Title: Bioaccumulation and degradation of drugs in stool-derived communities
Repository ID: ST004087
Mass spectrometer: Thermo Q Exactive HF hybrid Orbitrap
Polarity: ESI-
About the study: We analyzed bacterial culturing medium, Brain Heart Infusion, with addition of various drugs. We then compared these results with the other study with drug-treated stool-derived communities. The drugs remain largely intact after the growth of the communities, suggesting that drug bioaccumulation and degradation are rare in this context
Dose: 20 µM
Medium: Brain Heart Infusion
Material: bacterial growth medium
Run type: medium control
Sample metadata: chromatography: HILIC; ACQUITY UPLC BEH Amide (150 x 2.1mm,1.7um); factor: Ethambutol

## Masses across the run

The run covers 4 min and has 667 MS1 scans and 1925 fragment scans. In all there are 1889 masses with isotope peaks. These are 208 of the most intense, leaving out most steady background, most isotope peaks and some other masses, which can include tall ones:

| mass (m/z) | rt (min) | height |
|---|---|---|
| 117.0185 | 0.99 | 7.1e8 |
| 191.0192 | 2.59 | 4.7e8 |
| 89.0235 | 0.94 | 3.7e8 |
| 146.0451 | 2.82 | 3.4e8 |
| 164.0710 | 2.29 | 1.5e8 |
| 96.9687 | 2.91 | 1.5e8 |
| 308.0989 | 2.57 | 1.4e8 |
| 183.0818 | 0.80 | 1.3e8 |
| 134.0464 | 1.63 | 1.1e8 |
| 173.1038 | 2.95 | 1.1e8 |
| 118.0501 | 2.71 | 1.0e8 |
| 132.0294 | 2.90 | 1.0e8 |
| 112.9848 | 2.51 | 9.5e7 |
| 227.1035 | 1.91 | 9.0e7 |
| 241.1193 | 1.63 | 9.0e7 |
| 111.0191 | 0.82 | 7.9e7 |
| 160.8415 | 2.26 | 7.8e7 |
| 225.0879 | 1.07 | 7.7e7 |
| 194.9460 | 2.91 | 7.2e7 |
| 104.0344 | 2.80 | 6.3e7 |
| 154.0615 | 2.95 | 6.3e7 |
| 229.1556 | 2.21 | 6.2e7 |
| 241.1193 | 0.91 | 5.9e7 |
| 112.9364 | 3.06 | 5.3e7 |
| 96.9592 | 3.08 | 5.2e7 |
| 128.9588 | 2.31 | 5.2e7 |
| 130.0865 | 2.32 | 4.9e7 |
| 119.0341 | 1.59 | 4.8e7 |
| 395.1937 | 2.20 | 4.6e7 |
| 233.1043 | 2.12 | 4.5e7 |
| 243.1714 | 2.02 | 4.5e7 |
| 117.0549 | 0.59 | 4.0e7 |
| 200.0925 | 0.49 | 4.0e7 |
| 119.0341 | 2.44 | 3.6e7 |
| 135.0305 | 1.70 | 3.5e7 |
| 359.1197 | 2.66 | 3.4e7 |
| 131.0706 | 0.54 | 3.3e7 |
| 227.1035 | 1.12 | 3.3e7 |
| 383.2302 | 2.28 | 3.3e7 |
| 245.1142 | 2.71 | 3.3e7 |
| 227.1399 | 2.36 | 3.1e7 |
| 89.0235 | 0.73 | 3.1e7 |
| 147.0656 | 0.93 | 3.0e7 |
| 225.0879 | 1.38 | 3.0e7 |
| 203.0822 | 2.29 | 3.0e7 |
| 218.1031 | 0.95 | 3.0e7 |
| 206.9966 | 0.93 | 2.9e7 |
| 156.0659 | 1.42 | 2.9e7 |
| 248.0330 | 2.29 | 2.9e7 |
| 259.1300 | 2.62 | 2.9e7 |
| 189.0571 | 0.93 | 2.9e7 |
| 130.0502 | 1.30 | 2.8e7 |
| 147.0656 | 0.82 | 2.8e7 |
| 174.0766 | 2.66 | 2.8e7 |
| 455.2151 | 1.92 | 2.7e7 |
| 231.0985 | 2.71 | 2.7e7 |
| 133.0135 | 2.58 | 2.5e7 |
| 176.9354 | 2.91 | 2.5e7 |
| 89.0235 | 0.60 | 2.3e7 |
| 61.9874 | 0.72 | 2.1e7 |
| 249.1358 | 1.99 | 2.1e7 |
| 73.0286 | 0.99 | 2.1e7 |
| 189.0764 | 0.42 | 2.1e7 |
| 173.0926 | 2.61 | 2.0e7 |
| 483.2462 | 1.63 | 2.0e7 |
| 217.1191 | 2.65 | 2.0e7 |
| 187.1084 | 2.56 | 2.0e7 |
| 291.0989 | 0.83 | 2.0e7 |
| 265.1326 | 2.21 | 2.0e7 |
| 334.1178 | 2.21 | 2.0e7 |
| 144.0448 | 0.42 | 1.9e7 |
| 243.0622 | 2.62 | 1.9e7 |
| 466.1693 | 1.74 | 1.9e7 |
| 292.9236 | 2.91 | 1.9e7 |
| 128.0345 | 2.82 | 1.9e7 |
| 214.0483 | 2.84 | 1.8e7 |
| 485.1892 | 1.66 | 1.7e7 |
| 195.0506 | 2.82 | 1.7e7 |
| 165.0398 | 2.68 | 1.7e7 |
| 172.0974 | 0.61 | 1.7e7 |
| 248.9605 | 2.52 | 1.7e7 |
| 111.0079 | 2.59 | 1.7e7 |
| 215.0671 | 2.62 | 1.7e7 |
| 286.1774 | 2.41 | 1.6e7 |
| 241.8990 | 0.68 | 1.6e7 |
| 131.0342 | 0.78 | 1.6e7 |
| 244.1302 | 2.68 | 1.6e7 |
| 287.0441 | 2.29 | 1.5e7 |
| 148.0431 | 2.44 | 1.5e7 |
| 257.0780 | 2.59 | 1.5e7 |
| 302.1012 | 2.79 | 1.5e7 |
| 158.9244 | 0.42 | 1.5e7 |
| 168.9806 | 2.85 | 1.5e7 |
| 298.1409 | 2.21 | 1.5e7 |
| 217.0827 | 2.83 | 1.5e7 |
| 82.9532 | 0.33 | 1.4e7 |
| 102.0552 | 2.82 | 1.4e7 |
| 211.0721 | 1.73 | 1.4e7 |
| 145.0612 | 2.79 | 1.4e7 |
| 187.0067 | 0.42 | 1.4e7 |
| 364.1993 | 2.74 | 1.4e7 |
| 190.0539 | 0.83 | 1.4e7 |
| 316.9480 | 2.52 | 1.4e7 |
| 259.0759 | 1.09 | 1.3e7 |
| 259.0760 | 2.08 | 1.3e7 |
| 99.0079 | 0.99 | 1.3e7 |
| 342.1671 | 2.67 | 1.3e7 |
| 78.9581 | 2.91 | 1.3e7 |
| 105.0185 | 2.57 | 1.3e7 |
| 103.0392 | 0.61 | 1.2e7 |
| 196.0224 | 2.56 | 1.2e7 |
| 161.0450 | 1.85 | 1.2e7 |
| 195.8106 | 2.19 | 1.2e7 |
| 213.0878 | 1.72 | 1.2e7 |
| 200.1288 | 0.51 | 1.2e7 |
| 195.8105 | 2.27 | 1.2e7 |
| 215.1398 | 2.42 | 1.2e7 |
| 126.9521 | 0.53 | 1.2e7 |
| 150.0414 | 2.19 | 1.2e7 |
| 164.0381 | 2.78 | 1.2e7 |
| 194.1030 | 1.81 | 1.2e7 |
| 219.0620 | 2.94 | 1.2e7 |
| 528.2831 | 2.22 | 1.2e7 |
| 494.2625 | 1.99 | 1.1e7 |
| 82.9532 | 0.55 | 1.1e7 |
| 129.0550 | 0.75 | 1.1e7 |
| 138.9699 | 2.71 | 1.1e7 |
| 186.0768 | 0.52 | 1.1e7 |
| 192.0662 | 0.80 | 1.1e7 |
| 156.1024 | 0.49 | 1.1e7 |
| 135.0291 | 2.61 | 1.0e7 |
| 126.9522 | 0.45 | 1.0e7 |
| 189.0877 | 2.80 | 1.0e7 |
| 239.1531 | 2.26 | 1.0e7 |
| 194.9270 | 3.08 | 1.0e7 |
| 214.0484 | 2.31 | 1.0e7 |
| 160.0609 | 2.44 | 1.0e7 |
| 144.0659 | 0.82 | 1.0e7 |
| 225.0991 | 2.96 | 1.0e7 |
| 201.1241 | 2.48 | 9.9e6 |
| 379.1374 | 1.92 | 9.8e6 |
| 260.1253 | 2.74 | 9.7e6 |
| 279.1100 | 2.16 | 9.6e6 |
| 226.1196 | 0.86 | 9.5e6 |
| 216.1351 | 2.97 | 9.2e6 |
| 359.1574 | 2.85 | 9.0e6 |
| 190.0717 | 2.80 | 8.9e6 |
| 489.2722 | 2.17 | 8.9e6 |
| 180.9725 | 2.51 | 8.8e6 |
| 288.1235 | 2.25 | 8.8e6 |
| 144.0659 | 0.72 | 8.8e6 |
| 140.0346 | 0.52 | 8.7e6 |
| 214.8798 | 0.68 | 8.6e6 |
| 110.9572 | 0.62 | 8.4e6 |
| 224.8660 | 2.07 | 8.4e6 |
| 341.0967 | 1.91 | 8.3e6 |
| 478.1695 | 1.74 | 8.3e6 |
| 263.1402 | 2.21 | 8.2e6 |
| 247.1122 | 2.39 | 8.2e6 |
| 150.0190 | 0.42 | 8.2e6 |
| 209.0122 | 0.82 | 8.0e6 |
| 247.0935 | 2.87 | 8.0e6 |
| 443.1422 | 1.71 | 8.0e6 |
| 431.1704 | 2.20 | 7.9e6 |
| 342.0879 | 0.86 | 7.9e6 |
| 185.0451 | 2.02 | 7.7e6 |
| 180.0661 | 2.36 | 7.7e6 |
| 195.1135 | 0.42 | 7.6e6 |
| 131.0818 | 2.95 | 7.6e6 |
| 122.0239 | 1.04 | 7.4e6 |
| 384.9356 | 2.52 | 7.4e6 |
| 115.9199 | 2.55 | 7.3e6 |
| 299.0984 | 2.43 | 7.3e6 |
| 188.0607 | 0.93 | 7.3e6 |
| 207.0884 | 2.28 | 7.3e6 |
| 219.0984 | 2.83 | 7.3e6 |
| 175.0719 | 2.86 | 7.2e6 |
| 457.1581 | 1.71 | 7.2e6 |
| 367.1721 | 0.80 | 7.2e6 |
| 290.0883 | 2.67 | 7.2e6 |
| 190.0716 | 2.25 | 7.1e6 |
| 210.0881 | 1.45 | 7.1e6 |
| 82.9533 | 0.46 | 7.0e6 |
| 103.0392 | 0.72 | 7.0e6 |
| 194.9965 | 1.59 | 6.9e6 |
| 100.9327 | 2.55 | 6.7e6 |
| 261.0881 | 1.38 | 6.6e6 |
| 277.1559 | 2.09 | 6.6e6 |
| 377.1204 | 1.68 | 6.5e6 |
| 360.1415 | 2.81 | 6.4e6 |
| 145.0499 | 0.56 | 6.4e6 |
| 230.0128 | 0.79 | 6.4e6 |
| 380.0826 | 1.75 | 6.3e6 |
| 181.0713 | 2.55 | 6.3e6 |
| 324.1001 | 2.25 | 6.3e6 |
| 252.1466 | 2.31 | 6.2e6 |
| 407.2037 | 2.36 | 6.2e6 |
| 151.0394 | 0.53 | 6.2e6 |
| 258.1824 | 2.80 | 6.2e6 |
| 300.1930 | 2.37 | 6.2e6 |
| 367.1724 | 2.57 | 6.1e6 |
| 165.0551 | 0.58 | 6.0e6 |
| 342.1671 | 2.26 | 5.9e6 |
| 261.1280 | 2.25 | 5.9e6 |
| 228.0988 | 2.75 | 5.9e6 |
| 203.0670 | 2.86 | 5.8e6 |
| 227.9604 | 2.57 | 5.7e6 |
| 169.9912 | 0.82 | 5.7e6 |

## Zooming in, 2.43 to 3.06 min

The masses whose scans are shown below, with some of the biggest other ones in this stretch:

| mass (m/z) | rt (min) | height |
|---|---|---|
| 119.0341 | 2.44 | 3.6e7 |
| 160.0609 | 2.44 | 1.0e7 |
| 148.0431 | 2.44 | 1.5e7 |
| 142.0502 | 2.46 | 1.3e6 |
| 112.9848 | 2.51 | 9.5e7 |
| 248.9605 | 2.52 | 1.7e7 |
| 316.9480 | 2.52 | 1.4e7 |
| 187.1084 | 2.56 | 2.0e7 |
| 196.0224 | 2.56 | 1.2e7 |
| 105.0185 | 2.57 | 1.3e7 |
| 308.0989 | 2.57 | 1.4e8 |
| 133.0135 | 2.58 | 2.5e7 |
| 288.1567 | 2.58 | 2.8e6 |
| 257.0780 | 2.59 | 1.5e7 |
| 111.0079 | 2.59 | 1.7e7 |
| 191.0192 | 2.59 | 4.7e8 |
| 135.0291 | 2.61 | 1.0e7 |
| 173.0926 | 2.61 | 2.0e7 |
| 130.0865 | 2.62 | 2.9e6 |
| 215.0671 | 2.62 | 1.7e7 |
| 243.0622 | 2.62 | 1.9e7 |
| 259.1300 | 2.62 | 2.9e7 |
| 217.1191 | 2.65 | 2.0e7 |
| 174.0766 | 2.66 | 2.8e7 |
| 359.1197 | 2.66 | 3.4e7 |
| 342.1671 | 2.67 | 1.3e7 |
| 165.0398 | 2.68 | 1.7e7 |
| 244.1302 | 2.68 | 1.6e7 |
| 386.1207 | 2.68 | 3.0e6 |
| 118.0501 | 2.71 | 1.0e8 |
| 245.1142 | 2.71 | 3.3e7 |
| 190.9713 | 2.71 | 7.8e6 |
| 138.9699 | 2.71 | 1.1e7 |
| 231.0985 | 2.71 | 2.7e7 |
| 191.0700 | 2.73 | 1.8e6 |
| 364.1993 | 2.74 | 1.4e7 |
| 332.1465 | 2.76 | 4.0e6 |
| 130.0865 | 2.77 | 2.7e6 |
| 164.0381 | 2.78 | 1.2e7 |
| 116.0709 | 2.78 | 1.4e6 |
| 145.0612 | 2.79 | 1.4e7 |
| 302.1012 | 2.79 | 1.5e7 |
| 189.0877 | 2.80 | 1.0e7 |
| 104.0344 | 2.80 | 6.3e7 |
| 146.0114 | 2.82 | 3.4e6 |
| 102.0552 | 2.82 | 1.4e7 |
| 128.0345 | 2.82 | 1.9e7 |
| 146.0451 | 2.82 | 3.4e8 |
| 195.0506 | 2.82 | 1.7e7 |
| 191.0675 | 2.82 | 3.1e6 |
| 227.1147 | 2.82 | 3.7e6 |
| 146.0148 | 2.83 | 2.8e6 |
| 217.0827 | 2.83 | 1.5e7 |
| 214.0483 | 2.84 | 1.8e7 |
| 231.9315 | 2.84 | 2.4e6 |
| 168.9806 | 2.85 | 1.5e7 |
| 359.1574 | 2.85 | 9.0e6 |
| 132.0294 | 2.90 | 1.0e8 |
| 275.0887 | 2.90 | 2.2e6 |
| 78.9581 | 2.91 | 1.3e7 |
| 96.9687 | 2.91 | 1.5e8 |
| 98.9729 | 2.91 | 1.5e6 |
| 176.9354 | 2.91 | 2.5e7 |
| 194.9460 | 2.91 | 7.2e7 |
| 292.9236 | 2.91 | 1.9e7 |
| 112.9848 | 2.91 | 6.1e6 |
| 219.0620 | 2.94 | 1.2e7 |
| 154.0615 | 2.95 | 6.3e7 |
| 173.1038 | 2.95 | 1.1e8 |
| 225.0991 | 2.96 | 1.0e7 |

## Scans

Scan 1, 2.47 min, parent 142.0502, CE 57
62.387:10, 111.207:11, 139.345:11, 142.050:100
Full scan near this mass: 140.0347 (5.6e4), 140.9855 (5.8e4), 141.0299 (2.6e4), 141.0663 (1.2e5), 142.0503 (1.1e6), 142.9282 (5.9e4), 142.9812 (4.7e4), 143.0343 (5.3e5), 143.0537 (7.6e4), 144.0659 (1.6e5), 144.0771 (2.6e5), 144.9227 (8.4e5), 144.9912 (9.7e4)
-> Best ion formula, uncertain: C6H8NO3-. Another ion of the same compound would help confirm this.

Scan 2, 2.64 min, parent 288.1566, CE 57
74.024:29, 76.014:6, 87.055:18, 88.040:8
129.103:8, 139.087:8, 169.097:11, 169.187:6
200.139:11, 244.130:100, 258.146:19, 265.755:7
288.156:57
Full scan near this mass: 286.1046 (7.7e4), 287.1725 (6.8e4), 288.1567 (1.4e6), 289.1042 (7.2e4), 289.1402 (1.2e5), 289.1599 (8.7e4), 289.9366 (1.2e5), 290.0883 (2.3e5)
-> Ion C12H22N3O5-, likely [M-H]- of C12H23N3O5; structure open.

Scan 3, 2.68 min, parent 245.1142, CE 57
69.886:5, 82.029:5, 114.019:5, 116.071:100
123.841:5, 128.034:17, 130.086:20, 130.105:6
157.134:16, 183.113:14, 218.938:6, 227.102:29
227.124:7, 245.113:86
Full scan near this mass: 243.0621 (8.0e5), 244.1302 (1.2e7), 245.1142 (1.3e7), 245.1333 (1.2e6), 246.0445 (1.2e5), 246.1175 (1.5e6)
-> Tentatively Val-Glu, CC(C)C(N)C(=O)NC(CCC(=O)O)C(=O)O or a related isomer (C10H18N2O5, [M-H]-). Confidence 0.54. Likely class: Carboxylic acids and derivatives.
Assigned peaks:
- 245.113 = precursor
- 227.102 = C10H15N2O4- (H2O lost)
- 183.113 = C9H15N2O2- (CH2O3 lost)
- 157.134 = C8H17N2O- (C2O4 lost)
- 130.086 = C6H12NO2-
- 128.034 = C5H6NO3-
- 116.071 = C5H10NO2-
- 114.019 = C4H4NO3-
- 82.029 = C4H4NO-

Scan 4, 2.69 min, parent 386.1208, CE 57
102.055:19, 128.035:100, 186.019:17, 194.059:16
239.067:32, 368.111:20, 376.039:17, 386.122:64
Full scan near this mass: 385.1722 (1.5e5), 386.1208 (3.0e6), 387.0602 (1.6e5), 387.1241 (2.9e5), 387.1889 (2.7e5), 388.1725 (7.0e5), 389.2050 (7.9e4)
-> Ion formula C15H20N3O9-; adduct and structure open. A better scan would help confirm this. Confidence 0.97.
Assigned peaks:
- 386.122 = precursor
- 368.111 = C15H18N3O8- (H2O lost)
- 239.067 = C10H11N2O5-
- 194.059 = C13H8NO-
- 128.035 = C5H6NO3-
- 102.055 = C4H8NO2-

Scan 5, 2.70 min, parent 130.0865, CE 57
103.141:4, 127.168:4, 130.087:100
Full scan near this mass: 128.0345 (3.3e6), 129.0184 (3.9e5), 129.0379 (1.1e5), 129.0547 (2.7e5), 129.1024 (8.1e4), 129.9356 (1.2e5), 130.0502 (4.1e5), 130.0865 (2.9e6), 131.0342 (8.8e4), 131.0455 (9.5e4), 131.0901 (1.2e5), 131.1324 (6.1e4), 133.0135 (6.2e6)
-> Ion formula C6H12NO2-; adduct and structure open. May be an in-source fragment.

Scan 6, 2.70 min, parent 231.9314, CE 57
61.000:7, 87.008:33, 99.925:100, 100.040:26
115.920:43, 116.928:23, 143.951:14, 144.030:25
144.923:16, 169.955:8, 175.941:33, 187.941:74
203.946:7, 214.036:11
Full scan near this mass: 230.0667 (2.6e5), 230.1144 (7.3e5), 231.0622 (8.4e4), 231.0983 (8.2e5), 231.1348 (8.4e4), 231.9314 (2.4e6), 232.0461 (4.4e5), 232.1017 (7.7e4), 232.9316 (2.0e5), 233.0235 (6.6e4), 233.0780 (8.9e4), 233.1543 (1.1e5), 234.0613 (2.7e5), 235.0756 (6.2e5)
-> Reads as inorganic or metal-containing ion. Confidence 0.80.

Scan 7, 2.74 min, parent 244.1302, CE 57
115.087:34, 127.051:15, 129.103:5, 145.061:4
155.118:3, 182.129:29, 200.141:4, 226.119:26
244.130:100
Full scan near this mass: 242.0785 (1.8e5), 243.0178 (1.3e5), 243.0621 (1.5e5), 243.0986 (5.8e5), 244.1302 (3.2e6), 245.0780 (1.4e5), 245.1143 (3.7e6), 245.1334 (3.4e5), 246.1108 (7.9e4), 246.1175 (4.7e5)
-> Tentatively H-Val-Gln-OH, CC(C)C(N)C(=O)NC(CCC(N)=O)C(=O)O or a related isomer (C10H19N3O4, [M-H]-). Confidence 0.68. Likely class: Carboxylic acids and derivatives.
Assigned peaks:
- 244.130 = precursor
- 226.119 = C10H16N3O3- (H2O lost)
- 200.141 = C9H18N3O2- (CO2 lost)
- 182.129 = C9H16N3O- (CH2O3 lost)
- 155.118 = C8H15N2O- (C2H3NO3 lost)
- 145.061 = C5H9N2O3- (C5H9NO lost)
- 129.103 = C6H13N2O-
- 127.051 = C5H7N2O2-
- 115.087 = C5H11N2O-

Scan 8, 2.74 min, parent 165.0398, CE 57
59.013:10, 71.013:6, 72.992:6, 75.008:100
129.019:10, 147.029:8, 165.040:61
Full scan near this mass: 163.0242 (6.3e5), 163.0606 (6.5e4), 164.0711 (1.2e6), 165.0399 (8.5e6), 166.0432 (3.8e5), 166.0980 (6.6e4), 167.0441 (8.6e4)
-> [M-H]- of C5H10O6, probably Xylonic acid, O=C(O)C(O)C(O)C(O)CO. Confidence 0.78. Likely class: Organooxygen compounds.
Assigned peaks:
- 165.040 = precursor
- 147.029 = C5H7O5- (H2O lost)
- 129.019 = C5H5O4- (2 H2O lost)
- 75.008 = C2H3O3- (C3H6O3 lost)
- 72.992 = C2HO3- (C3H8O3 lost)
- 71.013 = C3H3O2- (C2H6O4 lost)
- 59.013 = C2H3O2- acetate or sugar cross-ring ion
Structure candidates for C5H10O6 [M-H]-, most likely first:
- Xylonic acid, O=C(O)C(O)C(O)C(O)CO: 0.78
- not listed: 0.22

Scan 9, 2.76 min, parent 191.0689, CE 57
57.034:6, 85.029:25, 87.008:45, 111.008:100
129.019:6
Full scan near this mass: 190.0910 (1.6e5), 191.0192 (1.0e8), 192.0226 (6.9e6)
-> Best ion formula, uncertain: C6H11N2O5-. A better scan would help confirm this. Confidence 0.74. The spectrum may be mixed.
Assigned peaks:
- 129.019 = C5H5O4- (CH6N2O lost)
- 111.008 = C5H3O3-
- 87.008 = C3H3O3-
- 85.029 = C4H5O2-
- 57.034 = C3H5O-

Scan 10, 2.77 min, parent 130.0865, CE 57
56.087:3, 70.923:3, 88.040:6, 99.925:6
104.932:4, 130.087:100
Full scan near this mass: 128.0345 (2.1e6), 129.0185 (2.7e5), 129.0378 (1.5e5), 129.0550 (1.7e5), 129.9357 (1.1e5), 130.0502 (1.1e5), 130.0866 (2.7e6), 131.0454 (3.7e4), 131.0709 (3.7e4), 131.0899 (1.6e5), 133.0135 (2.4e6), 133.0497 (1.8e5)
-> Best ion formula, uncertain: C6H12NO2-.

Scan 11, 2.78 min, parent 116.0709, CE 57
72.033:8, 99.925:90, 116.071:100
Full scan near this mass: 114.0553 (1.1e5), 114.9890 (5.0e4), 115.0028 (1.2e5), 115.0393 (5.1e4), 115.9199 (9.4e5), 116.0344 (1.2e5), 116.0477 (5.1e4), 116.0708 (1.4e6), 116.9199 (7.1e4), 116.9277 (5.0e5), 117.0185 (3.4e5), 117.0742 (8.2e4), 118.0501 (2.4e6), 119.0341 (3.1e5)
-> Ion formula C5H10NO2-; adduct and structure open. A better scan would help confirm this.

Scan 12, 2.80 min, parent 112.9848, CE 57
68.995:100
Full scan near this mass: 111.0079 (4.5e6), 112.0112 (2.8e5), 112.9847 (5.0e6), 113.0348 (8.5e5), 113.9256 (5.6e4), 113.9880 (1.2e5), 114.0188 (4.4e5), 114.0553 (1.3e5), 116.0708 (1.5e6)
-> [M-H]- of C2HF3O2; best candidate, uncertain: Trifluoroacetic acid, O=C(O)C(F)(F)F. Confidence 0.60.
Assigned peaks:
- 68.995 = CF3- (CO2 lost)
Structure candidates for C2HF3O2 [M-H]-, most likely first:
- Trifluoroacetic acid, O=C(O)C(F)(F)F: 0.60
- not listed: 0.40

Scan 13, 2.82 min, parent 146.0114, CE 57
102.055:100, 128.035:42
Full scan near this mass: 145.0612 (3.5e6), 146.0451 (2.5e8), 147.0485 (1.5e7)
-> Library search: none. Formula: undetermined. The spectrum may be mixed.

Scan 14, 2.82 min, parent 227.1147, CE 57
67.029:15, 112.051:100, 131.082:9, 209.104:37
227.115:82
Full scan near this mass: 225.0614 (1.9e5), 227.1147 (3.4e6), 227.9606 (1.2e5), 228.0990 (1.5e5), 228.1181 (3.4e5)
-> Best ion formula, uncertain: C9H15N4O3-. Another ion of the same compound would help confirm this. Confidence 0.76.
Assigned peaks:
- 227.115 = precursor
- 209.104 = C9H13N4O2- (H2O lost)
- 131.082 = C5H11N2O2- (C4H4N2O lost)
- 112.051 = C4H6N3O-
- 67.029 = C3H3N2-

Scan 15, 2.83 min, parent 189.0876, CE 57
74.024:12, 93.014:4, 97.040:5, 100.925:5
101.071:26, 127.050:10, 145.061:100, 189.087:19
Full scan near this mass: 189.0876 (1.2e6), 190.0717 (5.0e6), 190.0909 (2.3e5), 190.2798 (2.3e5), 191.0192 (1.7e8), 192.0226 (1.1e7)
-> Tentatively alanyl-threonine, CC(N)C(=O)NC(C(=O)O)C(C)O or a related isomer (C7H14N2O4, [M-H]-). Confidence 0.68. Likely class: Carboxylic acids and derivatives.
Assigned peaks:
- 189.087 = precursor
- 145.061 = C5H9N2O3- (C2H4O lost)
- 127.050 = C5H7N2O2- (C2H6O2 lost)
- 101.071 = C4H9N2O- (C3H4O3 lost)
- 97.040 = C4H5N2O- (C3H8O3 lost)
- 74.024 = C2H4NO2-

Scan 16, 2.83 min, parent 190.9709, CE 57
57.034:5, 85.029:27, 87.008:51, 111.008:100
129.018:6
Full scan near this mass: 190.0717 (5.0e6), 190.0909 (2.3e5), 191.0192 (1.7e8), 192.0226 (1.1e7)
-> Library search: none. Formula: undetermined. The spectrum may be mixed.

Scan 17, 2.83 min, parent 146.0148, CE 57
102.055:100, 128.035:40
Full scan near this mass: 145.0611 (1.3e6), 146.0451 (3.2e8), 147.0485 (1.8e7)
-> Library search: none. Formula: undetermined. The spectrum may be mixed.

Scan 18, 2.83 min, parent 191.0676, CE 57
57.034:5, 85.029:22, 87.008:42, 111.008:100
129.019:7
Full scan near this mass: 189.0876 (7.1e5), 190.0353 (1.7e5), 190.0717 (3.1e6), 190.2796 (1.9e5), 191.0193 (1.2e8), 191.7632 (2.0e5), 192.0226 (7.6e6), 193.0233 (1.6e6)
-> Best ion formula, uncertain: C6H11N2O5-. Confidence 0.80. The spectrum may be mixed.
Assigned peaks:
- 129.019 = C5H5O4- (CH6N2O lost)
- 111.008 = C5H3O3-
- 87.008 = C3H3O3-
- 85.029 = C4H5O2-
- 57.034 = C3H5O-

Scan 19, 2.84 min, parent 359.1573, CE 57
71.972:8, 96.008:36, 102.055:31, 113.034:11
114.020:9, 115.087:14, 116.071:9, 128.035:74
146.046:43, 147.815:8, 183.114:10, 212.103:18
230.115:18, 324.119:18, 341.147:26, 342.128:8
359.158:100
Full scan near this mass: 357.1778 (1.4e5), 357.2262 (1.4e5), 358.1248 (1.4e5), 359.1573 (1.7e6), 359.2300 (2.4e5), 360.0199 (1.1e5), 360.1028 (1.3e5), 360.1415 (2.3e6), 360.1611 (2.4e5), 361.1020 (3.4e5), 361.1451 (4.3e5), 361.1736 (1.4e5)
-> Tentatively Val-Asn-Glu, CC(C)C(N)C(=O)NC(CC(N)=O)C(=O)NC(CCC(=O)O)C(=O)O or a related isomer (C14H24N4O7, [M-H]-). Confidence 0.54. Likely class: Polypeptides.
Assigned peaks:
- 359.158 = precursor
- 342.128 = C14H20N3O7- (NH3 lost)
- 341.147 = C14H21N4O6- (H2O lost)
- 324.119 = C14H18N3O6- (H2O + NH3 lost)
- 212.103 = C9H14N3O3-
- 183.114 = C9H15N2O2-
- 146.046 = C5H8NO4-
- 128.035 = C5H6NO3-
- 116.071 = C5H10NO2-
- 115.087 = C5H11N2O-
- 114.020 = C4H4NO3-
- 113.034 = C4H5N2O2-
- 102.055 = C4H8NO2-
- 96.008 = C4H2NO2-

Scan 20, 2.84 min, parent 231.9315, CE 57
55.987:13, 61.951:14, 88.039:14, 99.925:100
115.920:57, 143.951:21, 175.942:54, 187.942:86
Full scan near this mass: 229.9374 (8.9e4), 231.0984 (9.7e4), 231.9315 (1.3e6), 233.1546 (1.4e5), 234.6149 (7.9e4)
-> Reads as inorganic or metal-containing ion. Confidence 0.80.

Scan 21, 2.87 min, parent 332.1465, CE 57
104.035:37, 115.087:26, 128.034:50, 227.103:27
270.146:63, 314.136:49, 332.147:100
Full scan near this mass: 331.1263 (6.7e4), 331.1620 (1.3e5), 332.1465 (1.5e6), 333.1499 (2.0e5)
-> Tentatively Val-Glu-Ser, CC(C)C(N)C(=O)NC(CCC(=O)O)C(=O)NC(CO)C(=O)O or a related isomer (C13H23N3O7, [M-H]-). Confidence 0.70.
Assigned peaks:
- 332.147 = precursor
- 314.136 = C13H20N3O6- (H2O lost)
- 270.146 = C12H20N3O4- (CH2O3 lost)
- 227.103 = C10H15N2O4-
- 128.034 = C5H6NO3-
- 115.087 = C5H11N2O-
- 104.035 = C3H6NO3-

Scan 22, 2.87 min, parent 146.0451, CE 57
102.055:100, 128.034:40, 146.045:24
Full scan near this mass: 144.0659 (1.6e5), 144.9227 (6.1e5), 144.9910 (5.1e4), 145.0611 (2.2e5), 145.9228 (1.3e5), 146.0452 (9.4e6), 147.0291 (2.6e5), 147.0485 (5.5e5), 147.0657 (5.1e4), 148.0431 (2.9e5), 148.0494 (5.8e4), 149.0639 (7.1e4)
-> Ion formula C5H8NO4-; adduct and structure open. Confidence 1.00. Likely class: Carboxylic acids and derivatives. May be an in-source fragment.
Assigned peaks:
- 146.045 = precursor
- 128.034 = C5H6NO3- (H2O lost)
- 102.055 = C4H8NO2- (CO2 lost)

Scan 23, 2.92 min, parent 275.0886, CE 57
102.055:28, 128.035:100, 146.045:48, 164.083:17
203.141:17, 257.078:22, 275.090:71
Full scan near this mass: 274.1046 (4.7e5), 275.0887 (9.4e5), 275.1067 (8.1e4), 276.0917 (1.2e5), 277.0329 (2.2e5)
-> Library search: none. Tentative formulas, best first: C10H15N2O7-, score 0.79. Top candidate: [M-H]- of C10H16N2O7. Under C10H15N2O7-: fragment formulas: 257.078 C10H13N2O6-, 146.045 C5H8NO4-, 128.035 C5H6NO3-, 102.055 C4H8NO2-. Losses from the precursor: H2O to 257.078, C5H7NO3 to 146.045.

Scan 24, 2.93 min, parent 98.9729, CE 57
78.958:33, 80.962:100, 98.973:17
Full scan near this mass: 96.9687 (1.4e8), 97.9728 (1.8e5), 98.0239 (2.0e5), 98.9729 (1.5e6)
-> Reads as inorganic or metal-containing ion. Confidence 0.65.

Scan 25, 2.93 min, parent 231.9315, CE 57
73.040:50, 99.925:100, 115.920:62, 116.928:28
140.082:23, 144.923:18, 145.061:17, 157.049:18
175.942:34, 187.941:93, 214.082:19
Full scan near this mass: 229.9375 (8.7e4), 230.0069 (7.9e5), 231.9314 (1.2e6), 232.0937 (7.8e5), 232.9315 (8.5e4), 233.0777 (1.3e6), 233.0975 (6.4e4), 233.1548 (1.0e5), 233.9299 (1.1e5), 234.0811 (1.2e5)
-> Reads as inorganic or metal-containing ion. Confidence 0.80.

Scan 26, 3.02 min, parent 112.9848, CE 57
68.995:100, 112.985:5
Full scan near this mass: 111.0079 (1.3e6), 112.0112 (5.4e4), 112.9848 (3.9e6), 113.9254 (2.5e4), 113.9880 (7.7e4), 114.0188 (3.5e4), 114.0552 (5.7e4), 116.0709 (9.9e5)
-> [M-H]- of C2HF3O2, probably Trifluoroacetic acid, O=C(O)C(F)(F)F. Confidence 0.77. Likely class: Carboxylic acids and derivatives. A better scan would help confirm this.
Assigned peaks:
- 112.985 = precursor
- 68.995 = CF3- (CO2 lost)
Structure candidates for C2HF3O2 [M-H]-, most likely first:
- Trifluoroacetic acid, O=C(O)C(F)(F)F: 0.77
- not listed: 0.23

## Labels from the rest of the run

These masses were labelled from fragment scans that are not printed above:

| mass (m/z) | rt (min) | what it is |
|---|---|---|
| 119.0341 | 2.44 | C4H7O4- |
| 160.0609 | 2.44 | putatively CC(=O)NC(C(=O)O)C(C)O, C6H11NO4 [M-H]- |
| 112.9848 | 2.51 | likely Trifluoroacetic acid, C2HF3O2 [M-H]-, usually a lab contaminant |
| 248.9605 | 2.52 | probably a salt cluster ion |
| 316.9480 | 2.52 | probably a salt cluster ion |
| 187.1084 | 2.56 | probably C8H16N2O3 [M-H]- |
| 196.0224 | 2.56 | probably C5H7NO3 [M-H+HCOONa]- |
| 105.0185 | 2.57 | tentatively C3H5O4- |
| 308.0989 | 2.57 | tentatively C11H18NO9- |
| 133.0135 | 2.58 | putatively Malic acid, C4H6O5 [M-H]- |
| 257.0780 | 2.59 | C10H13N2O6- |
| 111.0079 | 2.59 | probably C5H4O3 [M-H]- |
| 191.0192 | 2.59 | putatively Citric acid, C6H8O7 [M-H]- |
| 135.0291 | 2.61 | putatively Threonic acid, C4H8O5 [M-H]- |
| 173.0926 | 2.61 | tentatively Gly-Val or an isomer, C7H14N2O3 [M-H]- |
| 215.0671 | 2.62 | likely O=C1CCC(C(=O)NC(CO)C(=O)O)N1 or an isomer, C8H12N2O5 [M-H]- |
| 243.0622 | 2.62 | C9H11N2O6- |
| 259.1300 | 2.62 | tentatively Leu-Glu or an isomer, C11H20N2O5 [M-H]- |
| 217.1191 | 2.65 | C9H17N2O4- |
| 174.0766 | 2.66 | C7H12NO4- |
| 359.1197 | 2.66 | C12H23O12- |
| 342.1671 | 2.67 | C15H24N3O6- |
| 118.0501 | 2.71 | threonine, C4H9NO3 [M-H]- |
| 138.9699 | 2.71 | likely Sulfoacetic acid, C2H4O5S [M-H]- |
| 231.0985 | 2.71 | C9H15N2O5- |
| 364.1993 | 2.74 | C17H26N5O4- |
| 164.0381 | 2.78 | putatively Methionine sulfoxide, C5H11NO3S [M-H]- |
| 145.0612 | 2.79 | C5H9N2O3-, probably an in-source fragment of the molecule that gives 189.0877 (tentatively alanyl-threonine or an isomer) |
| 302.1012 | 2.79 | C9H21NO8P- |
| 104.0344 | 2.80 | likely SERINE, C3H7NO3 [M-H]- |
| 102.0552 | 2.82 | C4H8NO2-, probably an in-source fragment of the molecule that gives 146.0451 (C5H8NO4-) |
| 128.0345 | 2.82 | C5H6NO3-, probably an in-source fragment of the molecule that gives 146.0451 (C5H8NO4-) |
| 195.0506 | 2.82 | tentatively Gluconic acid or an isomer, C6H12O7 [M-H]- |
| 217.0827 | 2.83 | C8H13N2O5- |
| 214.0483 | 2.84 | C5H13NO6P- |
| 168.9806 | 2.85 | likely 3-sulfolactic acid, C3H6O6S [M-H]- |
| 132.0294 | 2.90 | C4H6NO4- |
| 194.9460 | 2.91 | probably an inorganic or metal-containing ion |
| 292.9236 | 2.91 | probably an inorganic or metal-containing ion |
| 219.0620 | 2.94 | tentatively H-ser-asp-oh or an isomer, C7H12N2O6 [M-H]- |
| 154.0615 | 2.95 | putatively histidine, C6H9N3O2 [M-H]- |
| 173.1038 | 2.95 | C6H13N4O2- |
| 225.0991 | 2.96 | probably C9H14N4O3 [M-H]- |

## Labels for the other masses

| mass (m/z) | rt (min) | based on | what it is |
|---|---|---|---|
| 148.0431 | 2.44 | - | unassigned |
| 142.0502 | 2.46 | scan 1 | tentatively C6H8NO3- |
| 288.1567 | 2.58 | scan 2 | probably C12H23N3O5 [M-H]- |
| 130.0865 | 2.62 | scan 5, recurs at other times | probably C6H12NO2- (perhaps background, or a peak's tail) |
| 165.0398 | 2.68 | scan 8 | likely Xylonic acid, C5H10O6 [M-H]- |
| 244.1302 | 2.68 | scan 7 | tentatively H-Val-Gln-OH or an isomer, C10H19N3O4 [M-H]- |
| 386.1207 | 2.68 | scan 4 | probably C15H20N3O9- |
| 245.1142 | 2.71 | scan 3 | tentatively Val-Glu or an isomer, C10H18N2O5 [M-H]- |
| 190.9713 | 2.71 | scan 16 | unassigned |
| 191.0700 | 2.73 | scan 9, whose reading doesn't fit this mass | unassigned |
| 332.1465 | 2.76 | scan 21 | tentatively Val-Glu-Ser or an isomer, C13H23N3O7 [M-H]- |
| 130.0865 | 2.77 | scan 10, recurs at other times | tentatively C6H12NO2- (perhaps background, or a peak's tail) |
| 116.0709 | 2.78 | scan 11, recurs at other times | probably C5H10NO2- (perhaps background, or a peak's tail) |
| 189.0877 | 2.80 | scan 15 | tentatively alanyl-threonine or an isomer, C7H14N2O4 [M-H]- |
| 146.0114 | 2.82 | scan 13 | unassigned |
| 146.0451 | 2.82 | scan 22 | C5H8NO4- |
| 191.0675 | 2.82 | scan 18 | tentatively C6H11N2O5- (the spectrum may be mixed) |
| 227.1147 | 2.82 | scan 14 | tentatively C9H15N4O3- |
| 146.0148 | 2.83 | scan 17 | unassigned |
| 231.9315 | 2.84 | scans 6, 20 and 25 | probably an inorganic or metal-containing ion |
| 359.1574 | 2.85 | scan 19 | tentatively Val-Asn-Glu or an isomer, C14H24N4O7 [M-H]- |
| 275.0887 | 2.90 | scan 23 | unassigned |
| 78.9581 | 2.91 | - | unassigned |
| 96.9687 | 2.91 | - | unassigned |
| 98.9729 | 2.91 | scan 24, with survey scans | probably an isotope peak of 96.9687 |
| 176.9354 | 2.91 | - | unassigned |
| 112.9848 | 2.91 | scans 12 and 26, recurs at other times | likely Trifluoroacetic acid, C2HF3O2 [M-H]-, usually a lab contaminant (perhaps background, or a peak's tail) |

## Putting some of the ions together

- At 2.80 min, 2 masses probably come from one molecule, tentatively alanyl-threonine or an isomer (C7H14N2O4): 189.0877 [M-H]- and 145.0612 fragment.